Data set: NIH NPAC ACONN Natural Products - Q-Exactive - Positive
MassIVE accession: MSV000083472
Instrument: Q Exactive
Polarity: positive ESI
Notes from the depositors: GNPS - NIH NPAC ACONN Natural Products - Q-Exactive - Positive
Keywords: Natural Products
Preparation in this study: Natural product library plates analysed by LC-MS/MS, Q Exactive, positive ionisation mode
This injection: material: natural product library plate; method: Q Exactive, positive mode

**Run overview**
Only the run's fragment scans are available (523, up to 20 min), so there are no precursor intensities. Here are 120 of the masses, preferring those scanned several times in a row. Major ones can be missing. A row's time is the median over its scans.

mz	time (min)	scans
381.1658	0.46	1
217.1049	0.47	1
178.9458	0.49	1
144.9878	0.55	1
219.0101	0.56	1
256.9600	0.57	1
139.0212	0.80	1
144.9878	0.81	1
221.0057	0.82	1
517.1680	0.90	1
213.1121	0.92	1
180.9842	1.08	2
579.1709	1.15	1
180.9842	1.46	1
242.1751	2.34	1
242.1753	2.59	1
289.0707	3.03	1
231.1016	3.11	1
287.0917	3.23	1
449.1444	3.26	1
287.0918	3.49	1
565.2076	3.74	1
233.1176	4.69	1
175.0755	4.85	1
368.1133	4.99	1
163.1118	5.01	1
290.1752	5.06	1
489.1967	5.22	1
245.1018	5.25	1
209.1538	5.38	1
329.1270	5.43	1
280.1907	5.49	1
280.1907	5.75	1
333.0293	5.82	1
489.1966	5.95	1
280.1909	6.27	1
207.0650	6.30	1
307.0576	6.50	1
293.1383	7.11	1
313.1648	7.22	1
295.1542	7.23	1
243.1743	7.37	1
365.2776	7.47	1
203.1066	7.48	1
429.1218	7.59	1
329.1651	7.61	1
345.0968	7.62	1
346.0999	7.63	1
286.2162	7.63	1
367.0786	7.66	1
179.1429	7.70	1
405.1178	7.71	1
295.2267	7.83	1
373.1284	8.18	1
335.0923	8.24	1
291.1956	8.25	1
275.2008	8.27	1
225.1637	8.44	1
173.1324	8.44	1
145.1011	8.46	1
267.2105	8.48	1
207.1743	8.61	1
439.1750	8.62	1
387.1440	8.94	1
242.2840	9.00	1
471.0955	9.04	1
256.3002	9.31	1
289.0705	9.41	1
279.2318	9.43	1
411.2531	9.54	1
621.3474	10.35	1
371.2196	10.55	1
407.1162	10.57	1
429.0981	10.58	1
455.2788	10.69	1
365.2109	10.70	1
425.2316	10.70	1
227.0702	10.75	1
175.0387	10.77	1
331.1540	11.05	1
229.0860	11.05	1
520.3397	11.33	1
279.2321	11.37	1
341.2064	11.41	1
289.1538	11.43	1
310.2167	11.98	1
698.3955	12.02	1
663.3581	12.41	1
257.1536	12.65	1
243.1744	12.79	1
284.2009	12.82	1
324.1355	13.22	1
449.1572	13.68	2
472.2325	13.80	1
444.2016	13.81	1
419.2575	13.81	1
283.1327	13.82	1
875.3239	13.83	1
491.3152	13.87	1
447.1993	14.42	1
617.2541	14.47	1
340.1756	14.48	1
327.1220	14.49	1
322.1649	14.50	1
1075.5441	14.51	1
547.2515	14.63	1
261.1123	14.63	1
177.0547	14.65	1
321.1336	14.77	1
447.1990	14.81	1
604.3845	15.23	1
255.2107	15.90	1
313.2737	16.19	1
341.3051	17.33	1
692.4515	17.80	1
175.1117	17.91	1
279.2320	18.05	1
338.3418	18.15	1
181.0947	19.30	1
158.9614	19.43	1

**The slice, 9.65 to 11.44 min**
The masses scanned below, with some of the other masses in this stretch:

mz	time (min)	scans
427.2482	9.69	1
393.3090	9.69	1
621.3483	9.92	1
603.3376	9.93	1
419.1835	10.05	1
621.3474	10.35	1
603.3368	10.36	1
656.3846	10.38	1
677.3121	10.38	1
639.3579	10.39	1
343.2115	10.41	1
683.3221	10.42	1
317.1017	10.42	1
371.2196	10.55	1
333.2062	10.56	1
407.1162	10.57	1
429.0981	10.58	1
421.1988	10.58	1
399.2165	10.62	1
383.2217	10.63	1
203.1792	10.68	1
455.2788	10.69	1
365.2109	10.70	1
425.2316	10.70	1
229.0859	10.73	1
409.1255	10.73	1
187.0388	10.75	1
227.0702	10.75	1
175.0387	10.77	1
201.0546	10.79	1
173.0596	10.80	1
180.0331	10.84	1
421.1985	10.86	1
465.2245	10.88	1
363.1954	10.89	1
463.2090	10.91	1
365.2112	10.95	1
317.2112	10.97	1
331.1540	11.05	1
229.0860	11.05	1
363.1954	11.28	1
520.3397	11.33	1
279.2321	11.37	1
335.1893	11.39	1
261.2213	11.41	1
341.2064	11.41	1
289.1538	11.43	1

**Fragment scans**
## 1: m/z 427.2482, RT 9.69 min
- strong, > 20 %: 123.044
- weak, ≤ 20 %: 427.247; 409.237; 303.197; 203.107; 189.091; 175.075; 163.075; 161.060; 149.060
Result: The ion is C26H35O5+. Estimated probability 0.97.

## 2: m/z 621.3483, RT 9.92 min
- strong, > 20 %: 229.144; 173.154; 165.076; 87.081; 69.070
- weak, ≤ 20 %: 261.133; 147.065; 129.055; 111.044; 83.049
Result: The ion is C30H53O13+. Estimated probability 0.99. Class: Peptidomimetics.

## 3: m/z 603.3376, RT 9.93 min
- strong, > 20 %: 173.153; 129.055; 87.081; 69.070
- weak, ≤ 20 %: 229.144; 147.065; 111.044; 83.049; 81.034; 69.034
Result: Level 2: C30H54O14 | [M+H-2H2O]+ | C(O)(CO)C(O)C(O)C(O)COC(=O)C(OC(=O)C(OC(=O)C(OC(=O)C(O)C(C)CC)C(C)CC)C(C)CC)C(C)CC

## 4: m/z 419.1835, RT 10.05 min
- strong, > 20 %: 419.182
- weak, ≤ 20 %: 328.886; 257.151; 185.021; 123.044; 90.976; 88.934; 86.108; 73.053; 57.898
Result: Tentative composition C24H28NaO5+. This scan alone may not settle the call. Estimated probability 0.87.
Candidates for C24H28O5 [M+Na]+, with the chance of each:
  C=C(C)C1CCC(C)=C(COc2ccc3ccc(=O)oc3c2)C1(C)CCC(=O)O: 0.18
  C=C1CCC=C(C)CCC(Oc2ccc3ccc(=O)oc3c2)C(C)(C(=O)O)CC1: 0.04
  something else: 0.78

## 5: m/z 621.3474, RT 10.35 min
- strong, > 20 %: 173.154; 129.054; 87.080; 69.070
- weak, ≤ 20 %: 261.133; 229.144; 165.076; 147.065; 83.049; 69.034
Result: The ion is C30H53O13+. Estimated probability 0.99. Class: Peptidomimetics.

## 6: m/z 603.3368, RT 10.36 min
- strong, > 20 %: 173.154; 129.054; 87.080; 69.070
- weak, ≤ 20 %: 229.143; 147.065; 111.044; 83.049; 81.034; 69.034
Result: Level 2: C30H54O14 | [M+H-2H2O]+ | O(C(=O)C(OC(=O)C(O)C(C)CC)C(C)CC)C(C(=O)OC(C(=O)OCC(O)C(O)C(O)C(O)CO)C(C)CC)C(C)CC. (Organic acids and derivatives > Peptidomimetics)

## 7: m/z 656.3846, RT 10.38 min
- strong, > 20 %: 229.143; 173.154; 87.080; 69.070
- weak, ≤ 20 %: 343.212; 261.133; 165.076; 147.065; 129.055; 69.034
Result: Appears at about the same time as scan 6, and together they fit one molecule, C30H54O14, as [M+H-2H2O]+ there and [M+NH4]+ here. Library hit: CCC(C)C(O)C(=O)OC(C(=O)OC(C(=O)OC(C(=O)OCC(O)C(O)C(O)C(O)CO)C(C)CC)C(C)CC)C(C)CC; C30H54O14; [M+NH4]+.

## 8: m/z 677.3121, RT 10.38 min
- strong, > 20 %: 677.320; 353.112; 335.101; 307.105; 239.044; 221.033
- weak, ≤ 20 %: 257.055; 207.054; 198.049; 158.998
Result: Tentative composition C30H54KO14+. This ion alone may not settle the call. Much of the strong signal is not assigned to this ion.

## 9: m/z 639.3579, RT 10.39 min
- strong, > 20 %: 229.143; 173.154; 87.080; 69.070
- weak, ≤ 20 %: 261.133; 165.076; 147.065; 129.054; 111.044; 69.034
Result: Elutes with scan 6, and the two masses fit one molecule, C30H54O14, as [M+H-2H2O]+ there and [M+H]+ here. [M+H]+ of C30H54O14; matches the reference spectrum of CCC(C)C(O)C(=O)OC(C(=O)OC(C(=O)OC(C(=O)OCC(O)C(O)C(O)C(O)CO)C(C)CC)C(C)CC)C(C)CC. (Organic acids and derivatives / Peptidomimetics)

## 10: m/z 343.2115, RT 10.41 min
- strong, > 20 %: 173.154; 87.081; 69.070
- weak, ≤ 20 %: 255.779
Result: Tentative composition C18H31O6+. Estimated probability 0.77.

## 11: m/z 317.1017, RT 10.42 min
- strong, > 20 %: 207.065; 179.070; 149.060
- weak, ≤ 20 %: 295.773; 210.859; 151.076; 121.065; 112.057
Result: C17H17O6+; most likely C17H16O6 as [M+H]+. No structure assigned. Estimated probability 0.75.

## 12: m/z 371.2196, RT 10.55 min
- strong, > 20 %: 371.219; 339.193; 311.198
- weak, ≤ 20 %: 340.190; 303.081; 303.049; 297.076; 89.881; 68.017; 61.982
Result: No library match. Formula: undetermined. Losses from the precursor: CH4O to 339.193, C2H4O2 to 311.198.

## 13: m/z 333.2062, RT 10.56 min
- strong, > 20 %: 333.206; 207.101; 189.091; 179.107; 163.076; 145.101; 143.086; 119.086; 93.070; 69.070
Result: The ion is C20H29O4+. Estimated probability 0.99.

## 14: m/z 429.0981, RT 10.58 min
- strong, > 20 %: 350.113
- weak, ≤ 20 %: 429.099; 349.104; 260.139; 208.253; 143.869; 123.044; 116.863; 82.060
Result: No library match. Candidate ion formulas, none certain: C20H22NaO7S+, score 0.11. Fragments with one fitting formula: 123.044 C7H7O2+.

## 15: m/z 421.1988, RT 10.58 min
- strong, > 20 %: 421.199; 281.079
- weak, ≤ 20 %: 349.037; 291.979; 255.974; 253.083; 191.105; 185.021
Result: C24H30NaO5+; most likely C24H30O5 as [M+Na]+. No structure assigned. Estimated probability 0.99. Class: Prenol lipids.

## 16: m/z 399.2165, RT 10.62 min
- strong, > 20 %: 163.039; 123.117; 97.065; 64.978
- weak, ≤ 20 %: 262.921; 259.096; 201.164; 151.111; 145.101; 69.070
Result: Elutes with scan 15, and the two masses fit one molecule, C24H30O5, as [M+Na]+ there and [M+H]+ here. So this ion is probably C24H31O5+.

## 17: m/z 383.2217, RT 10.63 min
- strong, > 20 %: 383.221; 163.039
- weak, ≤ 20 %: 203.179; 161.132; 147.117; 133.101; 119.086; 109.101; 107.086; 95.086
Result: Level 2: 7-[(6-hydroxy-5,5,8a-trimethyl-2-methylidene-3,4,4a,6,7,8-hexahydro-1H-naphthalen-1-yl)methoxy]chromen-2-one | C24H30O4 | [M+H]+ | C=C1CCC2C(C)(C)C(O)CCC2(C)C1COc1ccc2ccc(=O)oc2c1

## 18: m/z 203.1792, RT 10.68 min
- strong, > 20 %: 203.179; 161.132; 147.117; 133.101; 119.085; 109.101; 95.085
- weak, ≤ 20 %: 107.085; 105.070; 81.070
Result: The ion is C15H23+. Estimated probability 1.00.

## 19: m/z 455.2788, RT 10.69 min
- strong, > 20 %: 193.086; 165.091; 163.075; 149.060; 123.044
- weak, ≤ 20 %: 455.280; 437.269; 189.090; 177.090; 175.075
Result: The ion is C28H39O5+. Estimated probability 0.99.

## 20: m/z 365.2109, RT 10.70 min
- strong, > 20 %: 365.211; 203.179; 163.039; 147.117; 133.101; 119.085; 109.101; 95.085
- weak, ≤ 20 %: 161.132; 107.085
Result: Appears at about the same time as scan 17, and the two masses fit one molecule, C24H30O4, as [M+H]+ there and [M+H-H2O]+ here. The ion is then C24H29O3+.

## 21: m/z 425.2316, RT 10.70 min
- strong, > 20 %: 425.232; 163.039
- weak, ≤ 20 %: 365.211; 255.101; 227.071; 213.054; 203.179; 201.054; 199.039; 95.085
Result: [M+H]+ of C26H32O5; probably C=C1CCC2C(C)(C)C(OC(C)=O)CCC2(C)C1COc1ccc2ccc(=O)oc2c1 or a near isomer. Estimated probability 0.76.

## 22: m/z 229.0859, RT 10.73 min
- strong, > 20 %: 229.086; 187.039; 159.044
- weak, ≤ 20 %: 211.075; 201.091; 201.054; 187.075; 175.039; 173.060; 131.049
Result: The ion is C14H13O3+. Estimated probability 1.00. Class: Coumarins and derivatives.

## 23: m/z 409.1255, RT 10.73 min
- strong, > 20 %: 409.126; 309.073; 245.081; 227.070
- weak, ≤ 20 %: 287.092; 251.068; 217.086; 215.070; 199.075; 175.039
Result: [M+Na]+, C21H22O7, C1(C)(C)Oc2ccc3ccc(=O)oc3c2C(OC(=O)C(C)=CC)C1OC(C)=O, (9-acetyloxy-8,8-dimethyl-2-oxo-9,10-dihydropyrano[2,3-f]chromen-10-yl) (Z)-2-methylbut-2-enoate [level 2]

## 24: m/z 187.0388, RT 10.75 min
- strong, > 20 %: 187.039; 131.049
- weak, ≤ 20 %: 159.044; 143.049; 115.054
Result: C11H7O3+; most likely C11H6O3 as [M+H]+. No structure assigned. Estimated probability 0.88. Class: Coumarins and derivatives.
Candidates for C11H6O3 [M+H]+, with the chance of each:
  angelicin, O=c1ccc2ccc3occc3c2o1: 0.27
  Pseudoisopsoralen, O=c1ccc2ccc3ccoc3c2o1: 0.07
  pyrano[3,2-b][1]benzofuran-2-one, O=c1ccc2oc3ccccc3c2o1: 0.05
  Psoralen, O=c1ccc2cc3ccoc3cc2o1: 0.05
  something else: 0.56

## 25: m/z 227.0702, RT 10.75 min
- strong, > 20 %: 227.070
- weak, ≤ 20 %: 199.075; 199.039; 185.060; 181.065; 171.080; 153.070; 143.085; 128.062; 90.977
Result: The ion is C14H11O3+. Estimated probability 1.00. Class: Coumarins and derivatives.

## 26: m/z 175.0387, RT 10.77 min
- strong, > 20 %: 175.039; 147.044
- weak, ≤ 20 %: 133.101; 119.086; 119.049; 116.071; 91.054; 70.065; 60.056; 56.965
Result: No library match. Formula: undetermined. Losses from the precursor: CO to 147.044. Fragments with one fitting formula: 70.065 C4H8N+.

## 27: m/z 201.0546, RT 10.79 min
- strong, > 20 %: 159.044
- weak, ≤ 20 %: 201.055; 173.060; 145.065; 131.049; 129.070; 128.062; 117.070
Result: The ion is C12H9O3+. Estimated probability 0.99.

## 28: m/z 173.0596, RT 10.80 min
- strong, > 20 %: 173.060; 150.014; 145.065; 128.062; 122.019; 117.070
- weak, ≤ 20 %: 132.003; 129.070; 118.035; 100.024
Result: The ion is C11H9O2+.

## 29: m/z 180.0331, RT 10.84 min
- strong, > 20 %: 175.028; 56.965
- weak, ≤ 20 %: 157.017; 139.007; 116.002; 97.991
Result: Probably not a sample metabolite as such: calcium adduct ion, CaC7H10NO2+. Estimated probability 0.60.

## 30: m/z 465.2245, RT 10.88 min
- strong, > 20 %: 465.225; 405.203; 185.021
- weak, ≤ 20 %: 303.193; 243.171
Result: C26H34NaO6+; most likely C26H34O6 as [M+Na]+. No structure assigned. Estimated probability 0.97.

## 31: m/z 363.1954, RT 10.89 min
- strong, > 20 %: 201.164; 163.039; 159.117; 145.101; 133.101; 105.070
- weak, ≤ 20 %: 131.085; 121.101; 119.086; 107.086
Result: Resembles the [M+H-H2O]+ spectrum of 7-[(6-hydroxy-5,5,8a-trimethyl-2-methylidene-3,4,4a,6,7,8-hexahydro-1H-naphthalen-1-yl)methoxy]chromen-2-one (C=C1CCC2C(C)(C)C(O)CCC2(C)C1COc1ccc2ccc(=O)oc2c1, m/z 365.2111); the precursor differs by -H2. That gives C24H27O3+. The scaffold is a hypothesis.

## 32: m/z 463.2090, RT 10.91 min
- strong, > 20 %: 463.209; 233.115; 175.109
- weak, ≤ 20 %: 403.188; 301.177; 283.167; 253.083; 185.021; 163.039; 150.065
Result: C26H32NaO6+; most likely C26H32O6 as [M+Na]+. No structure assigned. Estimated probability 0.97. Class: Prenol lipids.

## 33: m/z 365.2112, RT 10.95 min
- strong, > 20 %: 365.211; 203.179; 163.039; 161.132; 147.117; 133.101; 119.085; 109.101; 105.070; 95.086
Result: Level 2: 7-[(6-hydroxy-5,5,8a-trimethyl-2-methylidene-3,4,4a,6,7,8-hexahydro-1H-naphthalen-1-yl)methoxy]chromen-2-one | C24H30O4 | [M+H-H2O]+ | C=C1CCC2C(C)(C)C(O)CCC2(C)C1COc1ccc2ccc(=O)oc2c1. Compound class: Phenylpropanoids and polyketides / Coumarins and derivatives.

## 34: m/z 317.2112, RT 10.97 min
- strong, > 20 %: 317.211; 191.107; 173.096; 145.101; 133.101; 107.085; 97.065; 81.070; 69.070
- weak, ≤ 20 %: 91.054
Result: The ion is C20H29O3+. Estimated probability 1.00.
Candidates for C20H28O3 [M+H]+, with the chance of each:
  CC(C)=CCC(=O)C(C)=CCCC(C)=CCCC1=CC(=O)OC1 (in silico): 0.12
  hydroxyretinoate, CC(C=CC1=C(C)C(O)CCC1(C)C)=CC=CC(C)=CC(=O)O: 0.06
  something else: 0.82

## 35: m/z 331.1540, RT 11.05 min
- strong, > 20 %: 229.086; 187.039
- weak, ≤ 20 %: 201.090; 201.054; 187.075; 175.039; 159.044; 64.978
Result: The ion is C19H23O5+. Estimated probability 1.00. Class: Coumarins and derivatives.

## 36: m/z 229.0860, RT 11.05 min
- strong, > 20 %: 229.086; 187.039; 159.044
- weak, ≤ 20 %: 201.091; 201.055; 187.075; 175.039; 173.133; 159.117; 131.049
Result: The ion is C14H13O3+. Estimated probability 1.00. Class: Coumarins and derivatives.

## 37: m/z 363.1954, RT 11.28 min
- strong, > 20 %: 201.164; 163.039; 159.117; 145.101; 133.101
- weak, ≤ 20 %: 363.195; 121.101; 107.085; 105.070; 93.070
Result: Level 3: related to the [M+H-H2O]+ ion of 7-[(6-hydroxy-5,5,8a-trimethyl-2-methylidene-3,4,4a,6,7,8-hexahydro-1H-naphthalen-1-yl)methoxy]chromen-2-one, C=C1CCC2C(C)(C)C(O)CCC2(C)C1COc1ccc2ccc(=O)oc2c1, with -H2 (-2.0157 Da). That gives C24H27O3+. The link is tentative.

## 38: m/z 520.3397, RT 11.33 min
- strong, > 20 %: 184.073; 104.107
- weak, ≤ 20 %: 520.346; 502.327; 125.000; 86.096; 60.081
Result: Level 3: LPC 18:2 | C26H50NO7P | [M+H]+.

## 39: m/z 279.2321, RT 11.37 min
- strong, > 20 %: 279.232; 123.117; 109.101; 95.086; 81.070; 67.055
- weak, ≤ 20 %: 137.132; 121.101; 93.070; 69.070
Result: The ion is C18H31O2+. Estimated probability 1.00.

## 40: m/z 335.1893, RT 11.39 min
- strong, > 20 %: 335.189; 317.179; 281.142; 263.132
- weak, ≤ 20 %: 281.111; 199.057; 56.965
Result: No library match. Candidate ion formulas, none certain: C17H27N4OS+, score 0.43. Losses from the precursor: H2O to 317.179.

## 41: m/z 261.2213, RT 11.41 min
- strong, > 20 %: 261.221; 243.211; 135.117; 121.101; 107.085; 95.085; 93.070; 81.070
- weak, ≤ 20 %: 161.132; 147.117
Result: Tentatively the lipid FA 18:3 (C18H30O2, [M+H-H2O]+). Estimated probability 0.54.

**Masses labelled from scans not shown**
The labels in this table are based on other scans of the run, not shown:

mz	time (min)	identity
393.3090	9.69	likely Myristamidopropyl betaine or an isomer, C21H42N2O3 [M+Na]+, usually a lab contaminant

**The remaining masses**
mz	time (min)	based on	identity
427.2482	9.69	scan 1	C26H35O5+
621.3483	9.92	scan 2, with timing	probably [M+H-H2O]+ of the molecule that gives 603.3376 (C30H54O14)
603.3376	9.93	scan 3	putatively CCC(C)C(O)C(=O)OC(C(=O)OC(C(=O)OC(C(=O)OCC(O)C(O)C(O)C(O)CO)C(C)CC)C(C)CC)C(C)CC, C30H54O14 [M+H-2H2O]+
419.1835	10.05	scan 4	tentatively C24H28NaO5+
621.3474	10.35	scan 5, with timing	probably [M+H-H2O]+ of the molecule that gives 639.3579 (C30H54O14)
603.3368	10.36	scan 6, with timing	probably [M+H-2H2O]+ of the molecule that gives 639.3579 (C30H54O14)
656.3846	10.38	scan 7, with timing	probably [M+NH4]+ of the molecule that gives 639.3579 (C30H54O14)
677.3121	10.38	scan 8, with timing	probably [M+K]+ of the molecule that gives 639.3579 (C30H54O14)
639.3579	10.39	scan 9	putatively CCC(C)C(O)C(=O)OC(C(=O)OC(C(=O)OC(C(=O)OCC(O)C(O)C(O)C(O)CO)C(C)CC)C(C)CC)C(C)CC, C30H54O14 [M+H]+
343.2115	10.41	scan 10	tentatively C18H31O6+
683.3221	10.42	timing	probably [M+2Na-H]+ of the molecule that gives 639.3579 (C30H54O14)
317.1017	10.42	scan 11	probably C17H16O6 [M+H]+
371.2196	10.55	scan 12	unknown
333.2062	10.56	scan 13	C20H29O4+
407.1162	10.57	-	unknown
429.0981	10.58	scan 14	unknown
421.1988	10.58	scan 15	probably C24H30O5 [M+Na]+
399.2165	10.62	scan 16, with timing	probably [M+H]+ of the molecule that gives 421.1988 (C24H30O5)
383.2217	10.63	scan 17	putatively 7-[(6-hydroxy-5,5,8a-trimethyl-2-methylidene-3,4,4a,6,7,8-hexahydro-1H-naphthalen-1-yl)methoxy]chromen-2-one, C24H30O4 [M+H]+
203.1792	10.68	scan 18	C15H23+
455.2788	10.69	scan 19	C28H39O5+
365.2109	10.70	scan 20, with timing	probably [M+H-H2O]+ of the molecule that gives 383.2217 (C24H30O4)
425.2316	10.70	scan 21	likely C=C1CCC2C(C)(C)C(OC(C)=O)CCC2(C)C1COc1ccc2ccc(=O)oc2c1 or an isomer, C26H32O5 [M+H]+
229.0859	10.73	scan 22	C14H13O3+
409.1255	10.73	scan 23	putatively (9-acetyloxy-8,8-dimethyl-2-oxo-9,10-dihydropyrano[2,3-f]chromen-10-yl) (Z)-2-methylbut-2-enoate, C21H22O7 [M+Na]+
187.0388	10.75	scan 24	probably C11H6O3 [M+H]+
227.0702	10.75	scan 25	C14H11O3+
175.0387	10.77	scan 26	unknown
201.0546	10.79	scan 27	C12H9O3+
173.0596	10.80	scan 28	probably C11H9O2+
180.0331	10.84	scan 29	probably a calcium adduct ion
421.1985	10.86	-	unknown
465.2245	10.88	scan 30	probably C26H34O6 [M+Na]+
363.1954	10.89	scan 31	C24H27O3+
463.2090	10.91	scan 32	probably C26H32O6 [M+Na]+
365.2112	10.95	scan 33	putatively 7-[(6-hydroxy-5,5,8a-trimethyl-2-methylidene-3,4,4a,6,7,8-hexahydro-1H-naphthalen-1-yl)methoxy]chromen-2-one, C24H30O4 [M+H-H2O]+
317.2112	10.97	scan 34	C20H29O3+
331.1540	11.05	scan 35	C19H23O5+
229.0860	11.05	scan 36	C14H13O3+
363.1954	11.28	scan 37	C24H27O3+
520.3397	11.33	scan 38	LPC 18:2, C26H50NO7P [M+H]+
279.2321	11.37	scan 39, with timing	probably [M+H]+ of the molecule that gives 261.2213 (tentatively FA 18:3)
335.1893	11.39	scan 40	unknown
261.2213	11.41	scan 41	tentatively FA 18:3, C18H30O2 [M+H-H2O]+
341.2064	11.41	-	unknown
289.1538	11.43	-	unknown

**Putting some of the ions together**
- At 9.93 min, 2 masses probably come from one molecule, putatively CCC(C)C(O)C(=O)OC(C(=O)OC(C(=O)OC(C(=O)OCC(O)C(O)C(O)C(O)CO)C(C)CC)C(C)CC)C(C)CC (C30H54O14): 603.3376 [M+H-2H2O]+ and 621.3483 [M+H-H2O]+.
- At 10.39 min, 6 masses probably come from one molecule, putatively CCC(C)C(O)C(=O)OC(C(=O)OC(C(=O)OC(C(=O)OCC(O)C(O)C(O)C(O)CO)C(C)CC)C(C)CC)C(C)CC (C30H54O14): 639.3579 [M+H]+, 656.3846 [M+NH4]+, 677.3121 [M+K]+, 621.3474 [M+H-H2O]+, 603.3368 [M+H-2H2O]+ and 683.3221 [M+2Na-H]+.
- At 10.58 min, 2 masses probably come from one molecule, C24H30O5: 421.1988 [M+Na]+ and 399.2165 [M+H]+.
- At 10.63 min, 2 masses probably come from one molecule, putatively 7-[(6-hydroxy-5,5,8a-trimethyl-2-methylidene-3,4,4a,6,7,8-hexahydro-1H-naphthalen-1-yl)methoxy]chromen-2-one (C24H30O4): 383.2217 [M+H]+ and 365.2109 [M+H-H2O]+.
- At 11.41 min, 2 masses probably come from one molecule, tentatively FA 18:3 (C18H30O2): 261.2213 [M+H-H2O]+ and 279.2321 [M+H]+.